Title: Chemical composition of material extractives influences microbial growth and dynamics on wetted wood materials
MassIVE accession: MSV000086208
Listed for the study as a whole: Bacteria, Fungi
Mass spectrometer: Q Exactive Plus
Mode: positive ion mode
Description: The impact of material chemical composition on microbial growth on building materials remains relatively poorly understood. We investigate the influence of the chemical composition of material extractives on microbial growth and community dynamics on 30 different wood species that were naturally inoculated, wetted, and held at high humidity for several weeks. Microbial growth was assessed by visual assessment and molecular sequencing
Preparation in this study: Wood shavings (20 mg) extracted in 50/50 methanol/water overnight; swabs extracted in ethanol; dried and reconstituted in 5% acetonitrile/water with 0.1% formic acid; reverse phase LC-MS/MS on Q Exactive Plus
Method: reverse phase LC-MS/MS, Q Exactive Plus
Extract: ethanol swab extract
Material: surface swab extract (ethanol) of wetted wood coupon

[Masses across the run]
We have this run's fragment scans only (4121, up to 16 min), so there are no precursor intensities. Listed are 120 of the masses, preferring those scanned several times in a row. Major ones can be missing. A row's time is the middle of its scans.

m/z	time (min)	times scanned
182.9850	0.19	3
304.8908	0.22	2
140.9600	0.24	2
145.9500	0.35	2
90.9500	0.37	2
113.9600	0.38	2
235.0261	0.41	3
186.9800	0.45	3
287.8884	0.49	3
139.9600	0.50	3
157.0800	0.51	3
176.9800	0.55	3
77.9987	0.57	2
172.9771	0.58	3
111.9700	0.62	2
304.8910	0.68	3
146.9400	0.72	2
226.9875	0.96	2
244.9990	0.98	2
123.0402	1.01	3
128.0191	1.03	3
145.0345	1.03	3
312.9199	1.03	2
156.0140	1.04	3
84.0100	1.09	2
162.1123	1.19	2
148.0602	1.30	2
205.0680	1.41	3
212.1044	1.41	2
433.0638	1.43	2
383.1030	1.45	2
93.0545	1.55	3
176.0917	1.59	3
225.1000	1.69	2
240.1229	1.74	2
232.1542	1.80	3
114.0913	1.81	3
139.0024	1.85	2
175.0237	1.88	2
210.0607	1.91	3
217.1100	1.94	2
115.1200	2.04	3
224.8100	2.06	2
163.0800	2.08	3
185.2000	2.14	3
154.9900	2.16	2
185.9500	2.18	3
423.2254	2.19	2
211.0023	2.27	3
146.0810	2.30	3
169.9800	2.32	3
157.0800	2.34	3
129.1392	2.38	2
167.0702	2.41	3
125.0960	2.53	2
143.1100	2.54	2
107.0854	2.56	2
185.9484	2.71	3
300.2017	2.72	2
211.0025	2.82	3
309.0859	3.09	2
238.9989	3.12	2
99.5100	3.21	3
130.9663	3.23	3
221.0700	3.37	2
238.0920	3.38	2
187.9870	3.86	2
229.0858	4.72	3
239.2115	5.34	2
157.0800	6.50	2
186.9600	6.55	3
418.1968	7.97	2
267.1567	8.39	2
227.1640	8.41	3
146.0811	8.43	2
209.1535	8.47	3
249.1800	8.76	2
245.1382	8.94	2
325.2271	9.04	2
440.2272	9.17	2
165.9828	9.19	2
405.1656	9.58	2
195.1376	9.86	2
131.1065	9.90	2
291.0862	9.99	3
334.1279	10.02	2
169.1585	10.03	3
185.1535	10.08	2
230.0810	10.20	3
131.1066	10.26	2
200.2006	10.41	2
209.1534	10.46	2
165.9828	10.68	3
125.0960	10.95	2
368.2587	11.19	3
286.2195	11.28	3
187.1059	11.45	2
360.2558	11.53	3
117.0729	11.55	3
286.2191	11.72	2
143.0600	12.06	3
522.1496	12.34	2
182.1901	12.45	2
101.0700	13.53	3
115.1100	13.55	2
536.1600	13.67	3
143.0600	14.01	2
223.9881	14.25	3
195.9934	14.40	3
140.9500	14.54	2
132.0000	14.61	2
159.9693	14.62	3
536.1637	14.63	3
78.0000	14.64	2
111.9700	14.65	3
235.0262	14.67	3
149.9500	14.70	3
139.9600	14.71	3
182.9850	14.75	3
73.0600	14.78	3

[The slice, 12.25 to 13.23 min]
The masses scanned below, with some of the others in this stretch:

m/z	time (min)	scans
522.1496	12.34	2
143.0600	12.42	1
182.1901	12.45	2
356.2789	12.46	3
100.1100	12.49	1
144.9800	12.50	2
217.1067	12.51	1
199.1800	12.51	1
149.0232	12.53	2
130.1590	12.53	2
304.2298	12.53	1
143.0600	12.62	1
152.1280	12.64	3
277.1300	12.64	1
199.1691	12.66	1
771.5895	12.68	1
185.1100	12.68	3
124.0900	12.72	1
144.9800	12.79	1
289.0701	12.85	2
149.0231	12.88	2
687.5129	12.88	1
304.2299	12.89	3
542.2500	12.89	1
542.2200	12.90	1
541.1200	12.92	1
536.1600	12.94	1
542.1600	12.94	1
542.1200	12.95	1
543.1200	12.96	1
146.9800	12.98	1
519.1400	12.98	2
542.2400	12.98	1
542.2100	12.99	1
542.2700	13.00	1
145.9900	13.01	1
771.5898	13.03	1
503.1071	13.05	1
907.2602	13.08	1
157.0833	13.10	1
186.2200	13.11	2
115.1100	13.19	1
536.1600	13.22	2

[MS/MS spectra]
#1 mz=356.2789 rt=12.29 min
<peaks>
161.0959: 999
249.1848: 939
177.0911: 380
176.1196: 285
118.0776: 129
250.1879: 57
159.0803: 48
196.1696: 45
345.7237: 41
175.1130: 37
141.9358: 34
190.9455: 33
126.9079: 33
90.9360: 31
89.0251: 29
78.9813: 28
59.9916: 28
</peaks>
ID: [M+NH4]+ of C20H34O4; best candidate, uncertain: 1,4-bis(2-tert-butylperoxypropan-2-yl)benzene, CC(C)(C)OOC(C)(C)c1ccc(C(C)(C)OOC(C)(C)C)cc1. (p = 0.56).
Peaks:
- m/z 159.0803 C11H11O+
- m/z 161.0959 C11H13O+
- m/z 177.0911 C11H13O2+
- m/z 196.1696 C12H22NO+ loss of C8H16O3
Chance of each structure for C20H34O4 [M+NH4]+:
- 1,4-bis(2-tert-butylperoxypropan-2-yl)benzene, CC(C)(C)OOC(C)(C)c1ccc(C(C)(C)OOC(C)(C)C)cc1 (56%)
- other (44%)

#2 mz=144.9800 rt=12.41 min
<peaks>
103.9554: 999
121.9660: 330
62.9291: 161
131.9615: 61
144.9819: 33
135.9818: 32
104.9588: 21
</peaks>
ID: Reads as inorganic or metal-containing ion. (p = 0.80)

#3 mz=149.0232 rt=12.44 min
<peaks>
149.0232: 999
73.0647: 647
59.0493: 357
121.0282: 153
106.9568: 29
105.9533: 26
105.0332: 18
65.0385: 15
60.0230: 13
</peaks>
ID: The ion is C8H5O3+.

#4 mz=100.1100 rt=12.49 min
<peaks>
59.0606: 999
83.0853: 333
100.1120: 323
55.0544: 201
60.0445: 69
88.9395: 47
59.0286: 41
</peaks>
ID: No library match. No confident formula. Fragments with one fitting formula: 83.0853 C6H11+.

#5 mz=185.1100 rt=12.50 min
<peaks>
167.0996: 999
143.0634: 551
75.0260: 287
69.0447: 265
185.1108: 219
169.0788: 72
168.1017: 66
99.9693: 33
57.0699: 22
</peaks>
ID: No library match. No confident formula. Precursor loses H2O to 167.0996, C3H6 to 143.0634. Fragments with one fitting formula: 69.0447 C3H5N2+.

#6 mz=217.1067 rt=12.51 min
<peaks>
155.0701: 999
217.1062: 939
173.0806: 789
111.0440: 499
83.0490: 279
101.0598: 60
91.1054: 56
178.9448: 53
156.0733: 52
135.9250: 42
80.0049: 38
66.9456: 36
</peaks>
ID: The ion is C10H17O5+. This scan alone may not settle the call. (p = 0.96).
Peaks:
- m/z 83.0490 C5H7O+ loss of C5H10O4
- m/z 101.0598 C5H9O2+ loss of C5H8O3
- m/z 111.0440 C6H7O2+ loss of C4H10O3
- m/z 155.0701 C8H11O3+ loss of C2H6O2
- m/z 173.0806 C8H13O4+ loss of C2H4O
- m/z 217.1062 precursor

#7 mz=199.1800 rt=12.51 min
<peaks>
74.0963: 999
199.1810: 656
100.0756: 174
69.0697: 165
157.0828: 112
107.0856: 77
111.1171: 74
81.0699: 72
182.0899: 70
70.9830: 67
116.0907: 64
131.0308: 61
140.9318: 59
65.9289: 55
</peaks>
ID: Likely formula C11H22N2O ([M+H]+, ion C11H23N2O+). (p = 0.87). Class: Organic carbonic acids and derivatives.
Peaks:
- m/z 69.0697 C5H9+ loss of C6H14N2O
- m/z 74.0963 C4H12N+ loss of C7H11NO
- m/z 81.0699 C6H9+ loss of C5H14N2O
- m/z 100.0756 C5H10NO+ loss of C6H13N
- m/z 107.0856 C8H11+
- m/z 111.1171 C8H15+ loss of C3H8N2O
- m/z 199.1810 precursor
Chance of each structure for C11H22N2O [M+H]+:
- 3-cyclohexyl-1,1-diethylurea, CCN(CC)C(=O)NC1CCCCC1 (21%)
- other (79%)

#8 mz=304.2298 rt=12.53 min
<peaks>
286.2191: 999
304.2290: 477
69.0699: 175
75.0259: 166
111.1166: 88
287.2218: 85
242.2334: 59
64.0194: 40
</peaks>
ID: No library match. Tentative formulas, best first: C19H30NO2+ 0.65; C16H34NO2S+ 0.15. If right, neutral C19H29NO2, [M+H]+. Under C19H30NO2+: peaks explained: 286.2191 C19H28NO+, 111.1166 C8H15+, 69.0699 C5H9+. Precursor loses H2O to 286.2191.

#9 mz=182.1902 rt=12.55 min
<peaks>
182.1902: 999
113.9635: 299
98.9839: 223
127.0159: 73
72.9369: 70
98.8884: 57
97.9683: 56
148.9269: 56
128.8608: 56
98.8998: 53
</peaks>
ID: Best ion formula, uncertain: C12H24N+.

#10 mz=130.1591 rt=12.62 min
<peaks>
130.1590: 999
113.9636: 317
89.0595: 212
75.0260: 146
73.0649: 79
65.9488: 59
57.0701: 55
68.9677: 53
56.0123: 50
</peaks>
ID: The ion is C8H20N+.

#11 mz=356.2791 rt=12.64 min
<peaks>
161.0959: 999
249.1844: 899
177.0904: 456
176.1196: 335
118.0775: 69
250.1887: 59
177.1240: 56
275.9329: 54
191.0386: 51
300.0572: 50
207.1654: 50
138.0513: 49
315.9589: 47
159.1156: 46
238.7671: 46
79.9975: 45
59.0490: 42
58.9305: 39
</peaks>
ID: [M+NH4]+ of C20H34O4; best candidate, uncertain: 1,4-bis(2-tert-butylperoxypropan-2-yl)benzene, CC(C)(C)OOC(C)(C)c1ccc(C(C)(C)OOC(C)(C)C)cc1. (p = 0.55).
Peaks:
- m/z 59.0490 C3H7O+
- m/z 159.1156 C12H15+
- m/z 161.0959 C11H13O+
- m/z 177.0904 C11H13O2+
Chance of each structure for C20H34O4 [M+NH4]+:
- 1,4-bis(2-tert-butylperoxypropan-2-yl)benzene, CC(C)(C)OOC(C)(C)c1ccc(C(C)(C)OOC(C)(C)C)cc1 (55%)
- other (45%)

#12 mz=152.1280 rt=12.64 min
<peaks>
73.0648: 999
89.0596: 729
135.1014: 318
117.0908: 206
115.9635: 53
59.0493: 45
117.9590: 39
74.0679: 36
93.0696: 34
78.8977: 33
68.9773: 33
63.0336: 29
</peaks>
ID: [M+NH4]+ of C6H14O3, probably 2-(2-Ethoxyethoxy)ethanol, CCOCCOCCO. (p = 0.80). Class: Organooxygen compounds.
Peaks:
- m/z 59.0493 C3H7O+
- m/z 73.0648 C4H9O+
- m/z 89.0596 C4H9O2+
- m/z 117.0908 C6H13O2+ loss of H2O + NH3
- m/z 135.1014 C6H15O3+ loss of NH3
Chance of each structure for C6H14O3 [M+NH4]+:
- 2-(2-Ethoxyethoxy)ethanol, CCOCCOCCO (80%)
- other (20%)

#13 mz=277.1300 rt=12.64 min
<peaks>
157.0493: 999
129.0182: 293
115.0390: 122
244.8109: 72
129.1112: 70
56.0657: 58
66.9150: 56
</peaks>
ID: [M+H]+ of C12H20O7; a weak lead is Triethyl citrate, CCOC(=O)CC(O)(CC(=O)OCC)C(=O)OCC or something close to it. This scan alone may not settle the call. (p = 0.51).
Peaks:
- m/z 115.0390 C5H7O3+ loss of C7H14O4
- m/z 129.0182 C5H5O4+ loss of C7H16O3
- m/z 157.0493 C7H9O4+ loss of C5H12O3
Chance of each structure for C12H20O7 [M+H]+:
- Triethyl citrate, CCOC(=O)CC(O)(CC(=O)OCC)C(=O)OCC (48%)
- diethyl 3-hydroxy-3-(2-methoxyacetyl)pentanedioate, CCOC(=O)CC(O)(CC(=O)OCC)C(=O)COC (3%)
- other (49%)

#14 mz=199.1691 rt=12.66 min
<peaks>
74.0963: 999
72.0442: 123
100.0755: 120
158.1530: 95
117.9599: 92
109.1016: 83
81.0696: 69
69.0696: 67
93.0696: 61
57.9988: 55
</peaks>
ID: Likely formula C12H22O2 ([M+H]+, ion C12H23O2+). Much of the strong signal is not assigned to this ion.

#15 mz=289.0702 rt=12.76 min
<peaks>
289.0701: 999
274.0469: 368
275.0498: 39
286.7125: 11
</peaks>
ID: Likely formula C15H12O6 ([M+H]+, ion C15H13O6+). (p = 0.79)

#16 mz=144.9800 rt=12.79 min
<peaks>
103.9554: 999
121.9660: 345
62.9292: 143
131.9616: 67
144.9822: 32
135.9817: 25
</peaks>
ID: Reads as inorganic or metal-containing ion. (p = 0.80)

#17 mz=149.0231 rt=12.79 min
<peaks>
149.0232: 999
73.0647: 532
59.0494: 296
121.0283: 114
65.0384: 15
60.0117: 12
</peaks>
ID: The ion is C8H5O3+. Possibly formed in the source.

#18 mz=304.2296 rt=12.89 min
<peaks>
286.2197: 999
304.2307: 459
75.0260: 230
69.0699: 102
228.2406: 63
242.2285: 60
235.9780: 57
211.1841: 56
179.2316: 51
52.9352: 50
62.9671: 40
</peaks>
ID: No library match. Tentative formulas, best first: C16H34NO2S+ 0.13. Precursor loses H2O to 286.2197. Fragments with one fitting formula: 69.0699 C5H9+.

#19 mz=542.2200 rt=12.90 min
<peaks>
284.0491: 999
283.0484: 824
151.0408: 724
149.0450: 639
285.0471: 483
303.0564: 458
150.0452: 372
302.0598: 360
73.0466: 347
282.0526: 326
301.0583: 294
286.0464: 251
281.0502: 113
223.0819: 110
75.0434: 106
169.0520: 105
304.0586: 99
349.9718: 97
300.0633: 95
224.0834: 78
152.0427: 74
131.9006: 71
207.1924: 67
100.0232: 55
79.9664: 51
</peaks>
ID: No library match. Tentative formulas, best first: C29H36NO7S+ 0.10. Fragments with one fitting formula: 75.0434 C3H7O2+.

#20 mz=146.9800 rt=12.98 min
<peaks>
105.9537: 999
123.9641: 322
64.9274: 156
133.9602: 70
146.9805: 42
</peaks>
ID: Reads as inorganic or metal-containing ion. (p = 0.80)

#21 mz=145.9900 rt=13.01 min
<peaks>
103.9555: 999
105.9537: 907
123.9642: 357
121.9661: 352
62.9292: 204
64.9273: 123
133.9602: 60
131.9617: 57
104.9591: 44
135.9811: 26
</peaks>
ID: Reads as inorganic or metal-containing ion. (p = 0.80)

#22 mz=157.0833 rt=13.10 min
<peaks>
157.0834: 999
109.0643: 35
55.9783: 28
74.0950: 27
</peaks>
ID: The ion is C6H14NaO3+. This ion alone may not settle the call.

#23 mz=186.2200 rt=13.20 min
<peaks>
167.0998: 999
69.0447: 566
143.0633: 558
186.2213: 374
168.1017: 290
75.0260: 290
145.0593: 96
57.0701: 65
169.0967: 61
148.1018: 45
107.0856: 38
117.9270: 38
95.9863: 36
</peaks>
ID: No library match. No confident formula. Fragments with one fitting formula: 57.0701 C4H9+.

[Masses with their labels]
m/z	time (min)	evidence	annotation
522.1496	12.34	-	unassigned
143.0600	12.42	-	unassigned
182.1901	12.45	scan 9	tentatively C12H24N+
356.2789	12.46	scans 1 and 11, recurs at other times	tentatively 1,4-bis(2-tert-butylperoxypropan-2-yl)benzene, C20H34O4 [M+NH4]+, usually a lab contaminant (perhaps background, or a peak's tail)
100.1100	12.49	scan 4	unassigned
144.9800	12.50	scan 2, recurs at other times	probably an inorganic or metal-containing ion (perhaps background, or a peak's tail)
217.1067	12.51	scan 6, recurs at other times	probably C10H17O5+ (perhaps background, or a peak's tail)
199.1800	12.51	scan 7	probably C11H22N2O [M+H]+
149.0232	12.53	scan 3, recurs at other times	probably C8H5O3+ (perhaps background, or a peak's tail)
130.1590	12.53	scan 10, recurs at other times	probably C8H20N+ (perhaps background, or a peak's tail)
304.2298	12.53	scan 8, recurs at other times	unassigned (perhaps background, or a peak's tail)
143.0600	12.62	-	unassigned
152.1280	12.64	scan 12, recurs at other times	likely 2-(2-Ethoxyethoxy)ethanol, C6H14O3 [M+NH4]+, usually a lab contaminant (perhaps background, or a peak's tail)
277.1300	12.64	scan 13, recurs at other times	tentatively Triethyl citrate or an isomer, C12H20O7 [M+H]+, usually a lab contaminant (perhaps background, or a peak's tail)
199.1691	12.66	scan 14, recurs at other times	probably C12H22O2 [M+H]+ (the spectrum may be mixed) (perhaps background, or a peak's tail)
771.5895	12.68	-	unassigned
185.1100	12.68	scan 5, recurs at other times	unassigned (perhaps background, or a peak's tail)
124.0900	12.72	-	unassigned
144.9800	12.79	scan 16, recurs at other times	probably an inorganic or metal-containing ion (perhaps background, or a peak's tail)
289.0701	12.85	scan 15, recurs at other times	probably C15H12O6 [M+H]+ (perhaps background, or a peak's tail)
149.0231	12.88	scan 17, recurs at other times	probably C8H5O3+ (perhaps background, or a peak's tail)
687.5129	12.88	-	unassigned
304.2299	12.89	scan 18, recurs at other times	unassigned (perhaps background, or a peak's tail)
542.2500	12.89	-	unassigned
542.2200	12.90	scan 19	unassigned
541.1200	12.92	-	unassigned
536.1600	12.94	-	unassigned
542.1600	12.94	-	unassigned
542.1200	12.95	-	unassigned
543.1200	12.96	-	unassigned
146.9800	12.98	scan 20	probably an inorganic or metal-containing ion
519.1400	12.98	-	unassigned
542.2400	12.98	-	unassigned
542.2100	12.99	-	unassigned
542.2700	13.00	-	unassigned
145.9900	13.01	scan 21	probably an inorganic or metal-containing ion
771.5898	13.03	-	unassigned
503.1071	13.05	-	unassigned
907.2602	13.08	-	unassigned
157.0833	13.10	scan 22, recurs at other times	probably C6H14NaO3+ (perhaps background, or a peak's tail)
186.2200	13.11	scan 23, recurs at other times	unassigned (perhaps background, or a peak's tail)
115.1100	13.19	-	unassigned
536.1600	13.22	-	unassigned